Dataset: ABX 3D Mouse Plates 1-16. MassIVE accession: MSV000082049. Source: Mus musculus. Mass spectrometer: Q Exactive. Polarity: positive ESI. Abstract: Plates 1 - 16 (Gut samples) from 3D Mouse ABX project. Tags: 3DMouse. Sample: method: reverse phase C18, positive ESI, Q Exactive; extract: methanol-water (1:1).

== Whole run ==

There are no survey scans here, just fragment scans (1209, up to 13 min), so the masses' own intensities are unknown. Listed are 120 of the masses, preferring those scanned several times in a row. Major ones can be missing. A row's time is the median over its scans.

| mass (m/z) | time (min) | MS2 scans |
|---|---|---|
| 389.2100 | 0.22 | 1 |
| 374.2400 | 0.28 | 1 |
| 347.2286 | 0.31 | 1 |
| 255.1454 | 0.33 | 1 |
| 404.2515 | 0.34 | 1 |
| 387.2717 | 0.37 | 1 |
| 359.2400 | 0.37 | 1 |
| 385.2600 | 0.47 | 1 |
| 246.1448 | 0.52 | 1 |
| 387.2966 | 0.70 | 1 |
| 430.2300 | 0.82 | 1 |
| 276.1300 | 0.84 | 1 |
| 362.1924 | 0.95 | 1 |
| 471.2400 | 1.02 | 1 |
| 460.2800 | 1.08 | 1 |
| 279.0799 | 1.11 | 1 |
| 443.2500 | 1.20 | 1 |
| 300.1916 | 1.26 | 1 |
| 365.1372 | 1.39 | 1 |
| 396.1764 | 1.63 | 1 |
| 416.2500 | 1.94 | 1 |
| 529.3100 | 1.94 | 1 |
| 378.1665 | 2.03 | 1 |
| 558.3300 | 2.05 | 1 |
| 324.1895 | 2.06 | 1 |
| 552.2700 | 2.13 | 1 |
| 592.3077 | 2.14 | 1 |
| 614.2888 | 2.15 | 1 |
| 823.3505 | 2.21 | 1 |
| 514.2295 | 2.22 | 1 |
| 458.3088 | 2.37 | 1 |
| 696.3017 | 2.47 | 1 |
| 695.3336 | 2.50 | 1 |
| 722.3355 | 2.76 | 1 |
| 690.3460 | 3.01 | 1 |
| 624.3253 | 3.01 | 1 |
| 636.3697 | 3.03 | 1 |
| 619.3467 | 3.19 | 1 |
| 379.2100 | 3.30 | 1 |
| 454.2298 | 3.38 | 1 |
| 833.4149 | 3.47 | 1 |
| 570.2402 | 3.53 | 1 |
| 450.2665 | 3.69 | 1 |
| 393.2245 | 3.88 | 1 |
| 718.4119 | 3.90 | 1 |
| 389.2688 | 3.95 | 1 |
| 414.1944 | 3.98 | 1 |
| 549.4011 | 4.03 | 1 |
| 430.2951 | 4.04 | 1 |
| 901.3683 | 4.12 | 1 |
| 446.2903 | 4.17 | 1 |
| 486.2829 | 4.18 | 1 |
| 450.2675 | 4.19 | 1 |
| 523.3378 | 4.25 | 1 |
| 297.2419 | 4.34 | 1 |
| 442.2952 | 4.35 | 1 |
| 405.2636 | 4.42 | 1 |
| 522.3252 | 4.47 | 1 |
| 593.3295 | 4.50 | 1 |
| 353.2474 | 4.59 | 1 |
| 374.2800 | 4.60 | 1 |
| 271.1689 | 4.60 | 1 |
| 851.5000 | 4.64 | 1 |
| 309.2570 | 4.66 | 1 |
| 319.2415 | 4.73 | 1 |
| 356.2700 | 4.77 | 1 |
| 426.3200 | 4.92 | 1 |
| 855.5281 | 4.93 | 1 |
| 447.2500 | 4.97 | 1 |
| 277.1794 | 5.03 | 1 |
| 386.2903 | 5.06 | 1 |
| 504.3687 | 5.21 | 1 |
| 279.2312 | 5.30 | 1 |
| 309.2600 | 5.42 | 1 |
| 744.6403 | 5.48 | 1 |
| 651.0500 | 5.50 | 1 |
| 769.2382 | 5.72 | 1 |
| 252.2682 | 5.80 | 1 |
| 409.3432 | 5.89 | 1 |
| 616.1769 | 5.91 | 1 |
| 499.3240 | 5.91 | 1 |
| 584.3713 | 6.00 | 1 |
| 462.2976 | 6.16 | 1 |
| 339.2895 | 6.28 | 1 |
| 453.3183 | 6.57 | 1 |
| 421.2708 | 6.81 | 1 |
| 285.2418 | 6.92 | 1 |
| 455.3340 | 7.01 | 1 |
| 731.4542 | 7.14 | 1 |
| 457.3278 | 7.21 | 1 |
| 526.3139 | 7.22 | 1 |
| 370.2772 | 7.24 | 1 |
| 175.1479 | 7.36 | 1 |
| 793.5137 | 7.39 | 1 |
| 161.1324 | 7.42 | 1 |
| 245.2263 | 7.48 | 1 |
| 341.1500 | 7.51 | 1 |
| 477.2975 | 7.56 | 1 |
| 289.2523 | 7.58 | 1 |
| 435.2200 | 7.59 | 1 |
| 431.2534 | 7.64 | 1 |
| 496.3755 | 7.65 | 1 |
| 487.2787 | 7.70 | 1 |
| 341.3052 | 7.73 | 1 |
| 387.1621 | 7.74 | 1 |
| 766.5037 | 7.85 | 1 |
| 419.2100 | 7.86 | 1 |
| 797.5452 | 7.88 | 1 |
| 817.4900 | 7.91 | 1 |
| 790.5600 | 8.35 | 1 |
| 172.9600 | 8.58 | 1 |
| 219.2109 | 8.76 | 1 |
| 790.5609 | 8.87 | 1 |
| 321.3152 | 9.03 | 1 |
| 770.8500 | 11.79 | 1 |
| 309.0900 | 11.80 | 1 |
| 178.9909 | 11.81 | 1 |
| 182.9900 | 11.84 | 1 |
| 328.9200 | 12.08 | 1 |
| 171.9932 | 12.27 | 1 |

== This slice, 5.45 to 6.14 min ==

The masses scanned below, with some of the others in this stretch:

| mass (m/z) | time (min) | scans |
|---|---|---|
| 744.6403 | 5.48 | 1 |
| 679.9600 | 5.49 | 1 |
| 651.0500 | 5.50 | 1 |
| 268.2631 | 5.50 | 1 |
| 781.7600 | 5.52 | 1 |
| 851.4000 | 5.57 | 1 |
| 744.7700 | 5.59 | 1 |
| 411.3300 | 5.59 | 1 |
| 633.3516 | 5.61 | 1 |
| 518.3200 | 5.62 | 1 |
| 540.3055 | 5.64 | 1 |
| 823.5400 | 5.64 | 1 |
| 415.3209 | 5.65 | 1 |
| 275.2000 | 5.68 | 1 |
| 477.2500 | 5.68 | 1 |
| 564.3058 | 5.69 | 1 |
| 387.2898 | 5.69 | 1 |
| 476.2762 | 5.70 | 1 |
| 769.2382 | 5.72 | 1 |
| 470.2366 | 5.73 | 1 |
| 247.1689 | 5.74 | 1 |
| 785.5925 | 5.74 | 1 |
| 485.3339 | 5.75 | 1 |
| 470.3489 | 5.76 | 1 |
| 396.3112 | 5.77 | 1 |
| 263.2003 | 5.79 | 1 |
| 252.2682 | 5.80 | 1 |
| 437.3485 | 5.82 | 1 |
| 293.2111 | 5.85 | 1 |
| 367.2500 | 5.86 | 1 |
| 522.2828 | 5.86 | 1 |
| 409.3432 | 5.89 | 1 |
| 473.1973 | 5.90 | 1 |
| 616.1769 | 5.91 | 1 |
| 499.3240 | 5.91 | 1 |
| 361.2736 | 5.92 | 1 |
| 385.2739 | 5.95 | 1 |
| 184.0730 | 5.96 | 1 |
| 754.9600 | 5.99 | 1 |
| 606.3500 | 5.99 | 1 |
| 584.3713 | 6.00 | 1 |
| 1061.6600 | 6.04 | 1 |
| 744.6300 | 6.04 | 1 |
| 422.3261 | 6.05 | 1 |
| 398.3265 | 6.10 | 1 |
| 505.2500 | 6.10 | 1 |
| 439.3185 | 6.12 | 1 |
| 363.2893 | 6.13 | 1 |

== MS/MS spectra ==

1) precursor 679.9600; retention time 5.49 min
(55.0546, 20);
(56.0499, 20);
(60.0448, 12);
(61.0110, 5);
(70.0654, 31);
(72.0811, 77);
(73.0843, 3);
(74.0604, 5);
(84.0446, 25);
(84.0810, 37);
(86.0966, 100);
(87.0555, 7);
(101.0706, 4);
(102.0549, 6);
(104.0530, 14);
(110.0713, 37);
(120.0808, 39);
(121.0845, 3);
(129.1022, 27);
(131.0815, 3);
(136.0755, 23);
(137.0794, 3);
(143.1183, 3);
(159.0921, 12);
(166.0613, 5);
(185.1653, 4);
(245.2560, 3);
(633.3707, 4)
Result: Small ions: 159.0921 C10H11N2+, 129.1022 C6H13N2O+, 120.0808 C8H10N+, 110.0713 C5H8N3+, 102.0549 C4H8NO2+, 87.0555 C3H7N2O+, 86.0966 C5H12N+, 84.0810 C5H10N+, 84.0446 C4H6NO+, 74.0604 C3H8NO+, 72.0811 C4H10N+, 70.0654 C4H8N+, 60.0448 C2H6NO+, 56.0499 C3H6N+, 55.0546 C4H7+. Often a marker: 120.0808 (phenylalanine immonium), 110.0713 (histidine immonium), 86.0966 (leucine or isoleucine immonium); isomers are possible.

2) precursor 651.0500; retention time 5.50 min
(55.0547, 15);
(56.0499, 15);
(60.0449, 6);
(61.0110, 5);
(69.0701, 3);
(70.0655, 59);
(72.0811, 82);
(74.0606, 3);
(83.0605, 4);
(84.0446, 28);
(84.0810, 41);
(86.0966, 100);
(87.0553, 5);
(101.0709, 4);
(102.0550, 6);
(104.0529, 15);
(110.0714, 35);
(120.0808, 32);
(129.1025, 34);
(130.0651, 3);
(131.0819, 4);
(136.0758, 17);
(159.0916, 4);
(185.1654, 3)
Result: Small ions: 136.0758 C8H10NO+, 129.1025 C6H13N2O+, 120.0808 C8H10N+, 110.0714 C5H8N3+, 102.0550 C4H8NO2+, 87.0553 C3H7N2O+, 86.0966 C5H12N+, 84.0810 C5H10N+, 84.0446 C4H6NO+, 72.0811 C4H10N+, 70.0655 C4H8N+, 60.0449 C2H6NO+, 56.0499 C3H6N+, 55.0547 C4H7+. Often a marker: 136.0758 (tyrosine immonium), 120.0808 (phenylalanine immonium), 110.0714 (histidine immonium); isomers are possible.

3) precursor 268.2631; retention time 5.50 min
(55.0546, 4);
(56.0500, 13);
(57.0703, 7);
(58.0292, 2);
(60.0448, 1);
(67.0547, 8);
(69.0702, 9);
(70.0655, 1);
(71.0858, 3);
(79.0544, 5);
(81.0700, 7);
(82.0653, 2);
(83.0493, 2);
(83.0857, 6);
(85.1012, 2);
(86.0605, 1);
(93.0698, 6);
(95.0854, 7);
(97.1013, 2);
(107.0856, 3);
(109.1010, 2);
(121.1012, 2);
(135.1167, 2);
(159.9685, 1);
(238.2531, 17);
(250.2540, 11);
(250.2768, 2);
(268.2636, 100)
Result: The ion is C17H34NO+. Confidence 1.00.
Peaks:
- m/z 268.2636 C17H34NO+ (precursor)
- m/z 250.2540 C17H32N+
- m/z 238.2531 C16H32N+
- m/z 135.1167 C10H15+
- m/z 121.1012 C9H13+
- m/z 109.1010 C8H13+
- m/z 107.0856 C8H11+
- m/z 97.1013 C7H13+
- m/z 95.0854 C7H11+
- m/z 93.0698 C7H9+
- m/z 86.0605 C4H8NO+
- m/z 85.1012 C6H13+
- m/z 83.0857 C6H11+
- m/z 83.0493 C5H7O+
- m/z 82.0653 C5H8N+
- m/z 81.0700 C6H9+
- m/z 79.0544 C6H7+
- m/z 71.0858 C5H11+
- m/z 70.0655 C4H8N+
- m/z 69.0702 C5H9+
- m/z 67.0547 C5H7+
- m/z 60.0448 C2H6NO+
- m/z 58.0292 C2H4NO+
- m/z 57.0703 C4H9+
- m/z 56.0500 C3H6N+
- m/z 55.0546 C4H7+

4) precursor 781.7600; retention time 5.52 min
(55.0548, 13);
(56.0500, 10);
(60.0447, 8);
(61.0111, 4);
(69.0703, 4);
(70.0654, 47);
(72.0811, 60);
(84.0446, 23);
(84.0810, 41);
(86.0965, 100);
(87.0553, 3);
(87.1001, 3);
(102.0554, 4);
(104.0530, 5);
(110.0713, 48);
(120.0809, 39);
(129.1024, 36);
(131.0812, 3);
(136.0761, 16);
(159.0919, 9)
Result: Small ions: 159.0919 C10H11N2+, 136.0761 C8H10NO+, 129.1024 C6H13N2O+, 120.0809 C8H10N+, 110.0713 C5H8N3+, 86.0965 C5H12N+, 84.0810 C5H10N+, 84.0446 C4H6NO+, 72.0811 C4H10N+, 70.0654 C4H8N+, 60.0447 C2H6NO+, 56.0500 C3H6N+, 55.0548 C4H7+. Often a marker: 136.0761 (tyrosine immonium), 120.0809 (phenylalanine immonium), 110.0713 (histidine immonium); isomers are possible.

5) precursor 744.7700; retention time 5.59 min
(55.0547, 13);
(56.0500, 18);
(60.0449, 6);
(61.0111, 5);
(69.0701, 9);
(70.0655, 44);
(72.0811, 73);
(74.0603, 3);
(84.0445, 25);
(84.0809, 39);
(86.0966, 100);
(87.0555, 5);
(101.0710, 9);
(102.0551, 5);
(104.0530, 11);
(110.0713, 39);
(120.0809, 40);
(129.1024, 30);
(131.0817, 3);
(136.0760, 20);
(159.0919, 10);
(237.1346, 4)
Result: Candidate ion formulas, none certain: C49H98N3O+, score 0.25. Small ions: 159.0919 C10H11N2+, 136.0760 C8H10NO+, 129.1024 C6H13N2O+, 120.0809 C8H10N+, 110.0713 C5H8N3+, 102.0551 C4H8NO2+, 101.0710 C4H9N2O+, 86.0966 C5H12N+, 84.0809 C5H10N+, 84.0445 C4H6NO+, 72.0811 C4H10N+, 70.0655 C4H8N+, 69.0701 C5H9+, 60.0449 C2H6NO+, 56.0500 C3H6N+, 55.0547 C4H7+. Often a marker: 136.0760 (tyrosine immonium), 120.0809 (phenylalanine immonium), 110.0713 (histidine immonium); isomers are possible.

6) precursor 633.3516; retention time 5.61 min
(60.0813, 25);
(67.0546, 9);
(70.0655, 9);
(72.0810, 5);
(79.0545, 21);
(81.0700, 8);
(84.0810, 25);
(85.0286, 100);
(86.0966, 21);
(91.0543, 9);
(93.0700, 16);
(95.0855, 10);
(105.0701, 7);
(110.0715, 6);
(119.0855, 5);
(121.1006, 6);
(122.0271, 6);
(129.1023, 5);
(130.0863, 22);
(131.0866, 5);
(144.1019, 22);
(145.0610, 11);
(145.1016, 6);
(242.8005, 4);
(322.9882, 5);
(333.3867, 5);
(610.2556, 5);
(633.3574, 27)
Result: Small ions: 145.1016 C11H13+, 145.0610 C5H9N2O3+, 144.1019 C7H14NO2+, 130.0863 C6H12NO2+, 121.1006 C9H13+, 119.0855 C9H11+, 110.0715 C5H8N3+, 105.0701 C8H9+, 95.0855 C7H11+, 93.0700 C7H9+, 91.0543 C7H7+, 86.0966 C5H12N+, 85.0286 C4H5O2+, 84.0810 C5H10N+, 81.0700 C6H9+, 79.0545 C6H7+, 70.0655 C4H8N+, 67.0546 C5H7+, 60.0813 C3H10N+. Often a marker: 86.0966 (leucine or isoleucine immonium), 85.0286 (the acylcarnitine marker), 84.0810 (lysine or pipecolate immonium); isomers are possible.

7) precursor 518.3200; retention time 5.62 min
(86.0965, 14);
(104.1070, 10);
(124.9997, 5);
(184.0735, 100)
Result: The ion is C24H50NNaO7P+. Confidence 0.95. Class: Glycerophospholipids. This ion alone may not settle the call.
Peaks:
- m/z 104.1070 C5H14NO+
- m/z 86.0965 C5H12N+

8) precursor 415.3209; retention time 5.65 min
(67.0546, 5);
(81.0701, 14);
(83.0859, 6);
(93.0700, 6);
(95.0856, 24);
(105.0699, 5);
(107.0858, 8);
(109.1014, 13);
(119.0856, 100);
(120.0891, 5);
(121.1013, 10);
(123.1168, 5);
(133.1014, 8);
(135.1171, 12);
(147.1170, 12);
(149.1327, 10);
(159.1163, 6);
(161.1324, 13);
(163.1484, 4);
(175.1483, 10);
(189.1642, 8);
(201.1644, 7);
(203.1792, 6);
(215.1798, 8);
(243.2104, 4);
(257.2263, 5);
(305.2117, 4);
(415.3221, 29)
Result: The ion is C27H43O3+. Confidence 1.00. Class: Steroids and steroid derivatives.
Peaks:
- m/z 415.3221 C27H43O3+ (precursor)
- m/z 305.2117 C19H29O3+
- m/z 257.2263 C19H29+
- m/z 243.2104 C18H27+
- m/z 215.1798 C16H23+
- m/z 203.1792 C15H23+
- m/z 201.1644 C15H21+
- m/z 189.1642 C14H21+
- m/z 175.1483 C13H19+
- m/z 163.1484 C12H19+
- m/z 161.1324 C12H17+
- m/z 159.1163 C12H15+
- m/z 149.1327 C11H17+
- m/z 147.1170 C11H15+
- m/z 135.1171 C10H15+
- m/z 133.1014 C10H13+
- m/z 123.1168 C9H15+
- m/z 121.1013 C9H13+
- m/z 119.0856 C9H11+
- m/z 109.1014 C8H13+
- m/z 107.0858 C8H11+
- m/z 105.0699 C8H9+
- m/z 95.0856 C7H11+
- m/z 93.0700 C7H9+
- m/z 83.0859 C6H11+
- m/z 81.0701 C6H9+
- m/z 67.0546 C5H7+

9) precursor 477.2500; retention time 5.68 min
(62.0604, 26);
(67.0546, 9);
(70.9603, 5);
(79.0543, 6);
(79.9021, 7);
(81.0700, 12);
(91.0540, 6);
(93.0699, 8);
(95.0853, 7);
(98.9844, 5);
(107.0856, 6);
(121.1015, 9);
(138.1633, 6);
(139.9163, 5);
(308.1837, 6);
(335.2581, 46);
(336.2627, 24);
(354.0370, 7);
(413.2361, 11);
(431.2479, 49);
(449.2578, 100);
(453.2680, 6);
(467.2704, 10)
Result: Candidate ion formulas, none certain: C25H38N2O5P+, score 0.17. Small ions: 121.1015 C9H13+, 107.0856 C8H11+, 95.0853 C7H11+, 93.0699 C7H9+, 91.0540 C7H7+, 81.0700 C6H9+, 79.0543 C6H7+, 67.0546 C5H7+, 62.0604 C2H8NO+.

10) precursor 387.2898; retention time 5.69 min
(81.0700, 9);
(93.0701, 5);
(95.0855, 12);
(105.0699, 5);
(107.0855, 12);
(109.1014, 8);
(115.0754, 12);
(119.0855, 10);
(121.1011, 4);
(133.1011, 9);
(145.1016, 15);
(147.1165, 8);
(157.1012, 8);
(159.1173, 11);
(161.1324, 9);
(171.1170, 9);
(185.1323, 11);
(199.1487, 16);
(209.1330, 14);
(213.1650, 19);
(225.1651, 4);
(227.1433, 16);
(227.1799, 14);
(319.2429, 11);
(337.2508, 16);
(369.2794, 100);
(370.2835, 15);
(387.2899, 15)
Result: The ion is C25H39O3+. Confidence 1.00. Class: Steroids and steroid derivatives.
Peaks:
- m/z 387.2899 C25H39O3+ (precursor)
- m/z 369.2794 C25H37O2+
- m/z 319.2429 C24H31+
- m/z 227.1799 C17H23+
- m/z 227.1433 C16H19O+
- m/z 209.1330 C16H17+
- m/z 199.1487 C15H19+
- m/z 185.1323 C14H17+
- m/z 171.1170 C13H15+
- m/z 161.1324 C12H17+
- m/z 159.1173 C12H15+
- m/z 157.1012 C12H13+
- m/z 147.1165 C11H15+
- m/z 145.1016 C11H13+
- m/z 133.1011 C10H13+
- m/z 121.1011 C9H13+
- m/z 119.0855 C9H11+
- m/z 115.0754 C6H11O2+
- m/z 109.1014 C8H13+
- m/z 107.0855 C8H11+
- m/z 105.0699 C8H9+
- m/z 95.0855 C7H11+
- m/z 93.0701 C7H9+
- m/z 81.0700 C6H9+

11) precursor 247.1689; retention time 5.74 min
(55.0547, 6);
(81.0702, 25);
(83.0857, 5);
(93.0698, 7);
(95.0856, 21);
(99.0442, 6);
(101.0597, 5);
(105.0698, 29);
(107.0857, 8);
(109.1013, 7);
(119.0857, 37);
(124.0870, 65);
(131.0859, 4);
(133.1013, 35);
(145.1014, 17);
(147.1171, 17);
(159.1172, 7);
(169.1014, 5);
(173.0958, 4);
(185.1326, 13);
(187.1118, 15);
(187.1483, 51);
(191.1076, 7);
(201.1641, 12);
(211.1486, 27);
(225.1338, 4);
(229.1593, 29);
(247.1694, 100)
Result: The ion is C16H23O2+. Confidence 1.00.
Peaks:
- m/z 247.1694 C16H23O2+ (precursor)
- m/z 229.1593 C16H21O+
- m/z 211.1486 C16H19+
- m/z 201.1641 C15H21+
- m/z 191.1076 C12H15O2+
- m/z 187.1483 C14H19+
- m/z 187.1118 C13H15O+
- m/z 185.1326 C14H17+
- m/z 173.0958 C12H13O+
- m/z 169.1014 C13H13+
- m/z 159.1172 C12H15+
- m/z 147.1171 C11H15+
- m/z 145.1014 C11H13+
- m/z 133.1013 C10H13+
- m/z 131.0859 C10H11+
- m/z 119.0857 C9H11+
- m/z 109.1013 C8H13+
- m/z 107.0857 C8H11+
- m/z 105.0698 C8H9+
- m/z 101.0597 C5H9O2+
- m/z 99.0442 C5H7O2+
- m/z 95.0856 C7H11+
- m/z 93.0698 C7H9+
- m/z 83.0857 C6H11+
- m/z 81.0702 C6H9+
- m/z 55.0547 C4H7+

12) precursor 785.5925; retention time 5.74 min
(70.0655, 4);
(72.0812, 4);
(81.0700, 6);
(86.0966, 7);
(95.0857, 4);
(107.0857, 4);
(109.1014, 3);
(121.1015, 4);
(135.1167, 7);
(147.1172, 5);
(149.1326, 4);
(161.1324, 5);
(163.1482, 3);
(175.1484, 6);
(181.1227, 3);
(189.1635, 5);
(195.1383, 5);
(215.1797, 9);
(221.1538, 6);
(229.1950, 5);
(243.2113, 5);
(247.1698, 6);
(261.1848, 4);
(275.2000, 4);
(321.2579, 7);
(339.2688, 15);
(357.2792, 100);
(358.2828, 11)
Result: The ion is C48H81O8+. Confidence 1.00. Class: Steroids and steroid derivatives.
Peaks:
- m/z 357.2792 C24H37O2+
- m/z 339.2688 C24H35O+
- m/z 321.2579 C24H33+
- m/z 275.2000 C18H27O2+
- m/z 261.1848 C17H25O2+
- m/z 247.1698 C16H23O2+
- m/z 243.2113 C18H27+
- m/z 229.1950 C17H25+
- m/z 221.1538 C14H21O2+
- m/z 215.1797 C16H23+
- m/z 195.1383 C12H19O2+
- m/z 189.1635 C14H21+
- m/z 175.1484 C13H19+
- m/z 161.1324 C12H17+
- m/z 149.1326 C11H17+
- m/z 147.1172 C11H15+
- m/z 135.1167 C10H15+
- m/z 107.0857 C8H11+
- m/z 81.0700 C6H9+

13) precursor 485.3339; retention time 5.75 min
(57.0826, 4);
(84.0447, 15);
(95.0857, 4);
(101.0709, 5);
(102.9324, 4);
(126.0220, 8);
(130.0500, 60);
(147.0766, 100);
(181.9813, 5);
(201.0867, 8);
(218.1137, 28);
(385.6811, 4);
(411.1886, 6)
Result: C24H45N4O6+; most likely C24H44N4O6 as [M+H]+. No structure assigned. Confidence 0.94. Class: Carboxylic acids and derivatives.
Peaks:
- m/z 218.1137 C8H16N3O4+
- m/z 201.0867 C8H13N2O4+
- m/z 147.0766 C5H11N2O3+
- m/z 130.0500 C5H8NO3+
- m/z 101.0709 C4H9N2O+
- m/z 84.0447 C4H6NO+
Chance of each structure for C24H44N4O6 [M+H]+:
- CCCCCCCCCCCCCC(=O)NCC(=O)NC(C)C(=O)NC(CCC(N)=O)C(=O)O 0.49
- none of these 0.51

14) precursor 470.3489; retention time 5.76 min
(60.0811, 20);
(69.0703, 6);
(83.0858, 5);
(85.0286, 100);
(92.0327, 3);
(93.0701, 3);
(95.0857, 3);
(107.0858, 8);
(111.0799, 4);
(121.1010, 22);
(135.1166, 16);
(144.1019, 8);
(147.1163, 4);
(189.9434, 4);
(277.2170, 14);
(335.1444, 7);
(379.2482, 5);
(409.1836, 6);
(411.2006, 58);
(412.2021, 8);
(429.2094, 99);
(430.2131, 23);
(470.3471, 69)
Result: Level 3: CAR 19:2;O2 | C26H47NO6 | [M+H]+.
Peaks:
- m/z 470.3471 C26H48NO6+ (precursor)
- m/z 277.2170 C18H29O2+
- m/z 147.1163 C11H15+
- m/z 144.1019 C7H14NO2+
- m/z 135.1166 C10H15+
- m/z 121.1010 C9H13+
- m/z 107.0858 C8H11+
- m/z 85.0286 C4H5O2+
- m/z 83.0858 C6H11+
- m/z 69.0703 C5H9+
- m/z 60.0811 C3H10N+

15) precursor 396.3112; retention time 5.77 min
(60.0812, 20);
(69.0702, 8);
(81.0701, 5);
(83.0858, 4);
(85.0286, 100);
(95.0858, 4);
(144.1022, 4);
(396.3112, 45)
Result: The ion is C23H42NO4+. Confidence 1.00. Class: Fatty Acyls.
Peaks:
- m/z 396.3112 C23H42NO4+ (precursor)
- m/z 144.1022 C7H14NO2+
- m/z 95.0858 C7H11+
- m/z 85.0286 C4H5O2+
- m/z 83.0858 C6H11+
- m/z 81.0701 C6H9+
- m/z 69.0702 C5H9+
- m/z 60.0812 C3H10N+

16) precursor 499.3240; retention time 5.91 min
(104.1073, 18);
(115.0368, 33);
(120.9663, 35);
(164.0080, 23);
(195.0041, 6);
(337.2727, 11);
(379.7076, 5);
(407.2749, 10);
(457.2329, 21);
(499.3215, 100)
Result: Losses from the precursor: C6H10O5 to 337.2727. Small ions: 104.1073 C5H14NO+. Often a marker: 104.1073 (choline); isomers are possible.

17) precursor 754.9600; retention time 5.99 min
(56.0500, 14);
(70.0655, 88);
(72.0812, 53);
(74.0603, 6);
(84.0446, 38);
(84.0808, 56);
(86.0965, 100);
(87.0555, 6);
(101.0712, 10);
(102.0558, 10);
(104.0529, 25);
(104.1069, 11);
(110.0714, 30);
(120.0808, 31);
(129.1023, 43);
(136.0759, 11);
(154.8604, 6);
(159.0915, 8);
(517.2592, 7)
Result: Small ions: 159.0915 C10H11N2+, 136.0759 C8H10NO+, 129.1023 C6H13N2O+, 120.0808 C8H10N+, 110.0714 C5H8N3+, 104.1069 C5H14NO+, 101.0712 C4H9N2O+, 87.0555 C3H7N2O+, 86.0965 C5H12N+, 84.0808 C5H10N+, 84.0446 C4H6NO+, 74.0603 C3H8NO+, 72.0812 C4H10N+, 70.0655 C4H8N+, 56.0500 C3H6N+. Often a marker: 120.0808 (phenylalanine immonium), 110.0714 (histidine immonium), 86.0965 (leucine or isoleucine immonium); isomers are possible.

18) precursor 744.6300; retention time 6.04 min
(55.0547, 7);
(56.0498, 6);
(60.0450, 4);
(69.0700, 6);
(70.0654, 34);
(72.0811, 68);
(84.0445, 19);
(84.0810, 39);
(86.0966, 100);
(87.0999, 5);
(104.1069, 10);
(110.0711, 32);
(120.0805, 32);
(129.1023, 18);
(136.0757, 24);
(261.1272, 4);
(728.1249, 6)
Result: Small ions: 136.0757 C8H10NO+, 129.1023 C6H13N2O+, 120.0805 C8H10N+, 110.0711 C5H8N3+, 104.1069 C5H14NO+, 86.0966 C5H12N+, 84.0810 C5H10N+, 84.0445 C4H6NO+, 72.0811 C4H10N+, 70.0654 C4H8N+, 69.0700 C5H9+, 56.0498 C3H6N+, 55.0547 C4H7+. Often a marker: 136.0757 (tyrosine immonium), 120.0805 (phenylalanine immonium), 110.0711 (histidine immonium); isomers are possible.

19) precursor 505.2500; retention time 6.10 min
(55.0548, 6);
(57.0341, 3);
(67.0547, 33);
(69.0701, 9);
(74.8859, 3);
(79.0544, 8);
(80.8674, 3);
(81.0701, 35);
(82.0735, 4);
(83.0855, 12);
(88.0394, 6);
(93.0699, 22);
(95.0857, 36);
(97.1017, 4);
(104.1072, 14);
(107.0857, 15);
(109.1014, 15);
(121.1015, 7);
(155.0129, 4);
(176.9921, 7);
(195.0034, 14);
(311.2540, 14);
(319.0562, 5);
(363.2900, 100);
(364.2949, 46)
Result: Small ions: 121.1015 C9H13+, 109.1014 C8H13+, 107.0857 C8H11+, 104.1072 C5H14NO+, 95.0857 C7H11+, 93.0699 C7H9+, 88.0394 C3H6NO2+, 83.0855 C6H11+, 81.0701 C6H9+, 79.0544 C6H7+, 69.0701 C5H9+, 67.0547 C5H7+, 55.0548 C4H7+.

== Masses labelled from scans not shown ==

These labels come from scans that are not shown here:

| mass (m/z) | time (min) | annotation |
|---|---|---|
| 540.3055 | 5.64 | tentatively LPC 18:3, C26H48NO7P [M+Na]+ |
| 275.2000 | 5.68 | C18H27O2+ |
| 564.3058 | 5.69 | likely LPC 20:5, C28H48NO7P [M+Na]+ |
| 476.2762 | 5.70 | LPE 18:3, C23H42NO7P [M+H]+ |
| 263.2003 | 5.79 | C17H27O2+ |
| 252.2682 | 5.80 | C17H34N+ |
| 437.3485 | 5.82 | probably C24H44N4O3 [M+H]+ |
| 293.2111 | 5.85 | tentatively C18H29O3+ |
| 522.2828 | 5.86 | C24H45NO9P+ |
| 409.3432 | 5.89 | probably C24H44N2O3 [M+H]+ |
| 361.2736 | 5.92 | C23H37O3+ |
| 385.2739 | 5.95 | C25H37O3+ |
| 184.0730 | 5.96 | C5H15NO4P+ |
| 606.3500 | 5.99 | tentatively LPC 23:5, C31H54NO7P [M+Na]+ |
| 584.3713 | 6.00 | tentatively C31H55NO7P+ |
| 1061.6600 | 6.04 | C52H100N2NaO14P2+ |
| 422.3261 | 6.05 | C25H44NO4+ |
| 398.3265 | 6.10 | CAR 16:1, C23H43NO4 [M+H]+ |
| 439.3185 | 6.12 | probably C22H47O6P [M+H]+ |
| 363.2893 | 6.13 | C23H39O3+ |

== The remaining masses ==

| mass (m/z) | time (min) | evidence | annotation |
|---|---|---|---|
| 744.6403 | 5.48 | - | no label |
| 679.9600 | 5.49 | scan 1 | no label |
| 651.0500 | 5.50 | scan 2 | no label |
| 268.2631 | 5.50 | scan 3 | C17H34NO+ |
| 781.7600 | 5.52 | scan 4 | no label |
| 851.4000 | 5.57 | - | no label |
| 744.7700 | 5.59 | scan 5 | no label |
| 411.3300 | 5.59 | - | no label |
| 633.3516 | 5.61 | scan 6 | no label |
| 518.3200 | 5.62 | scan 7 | probably C24H50NNaO7P+ |
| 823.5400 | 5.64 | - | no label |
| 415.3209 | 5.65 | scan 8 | C27H43O3+ |
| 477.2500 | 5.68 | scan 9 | no label |
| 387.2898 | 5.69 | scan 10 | C25H39O3+ |
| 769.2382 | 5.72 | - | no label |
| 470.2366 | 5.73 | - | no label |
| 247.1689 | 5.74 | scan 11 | C16H23O2+ |
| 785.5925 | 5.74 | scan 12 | C48H81O8+ |
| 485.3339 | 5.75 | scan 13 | probably C24H44N4O6 [M+H]+ |
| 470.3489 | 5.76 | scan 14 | CAR 19:2;O2, C26H47NO6 [M+H]+ |
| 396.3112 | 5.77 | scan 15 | C23H42NO4+ |
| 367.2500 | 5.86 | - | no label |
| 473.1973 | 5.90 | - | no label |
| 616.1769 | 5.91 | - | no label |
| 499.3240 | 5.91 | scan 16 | no label |
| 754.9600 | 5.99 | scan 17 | no label |
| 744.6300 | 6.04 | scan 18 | no label |
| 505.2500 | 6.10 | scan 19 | no label |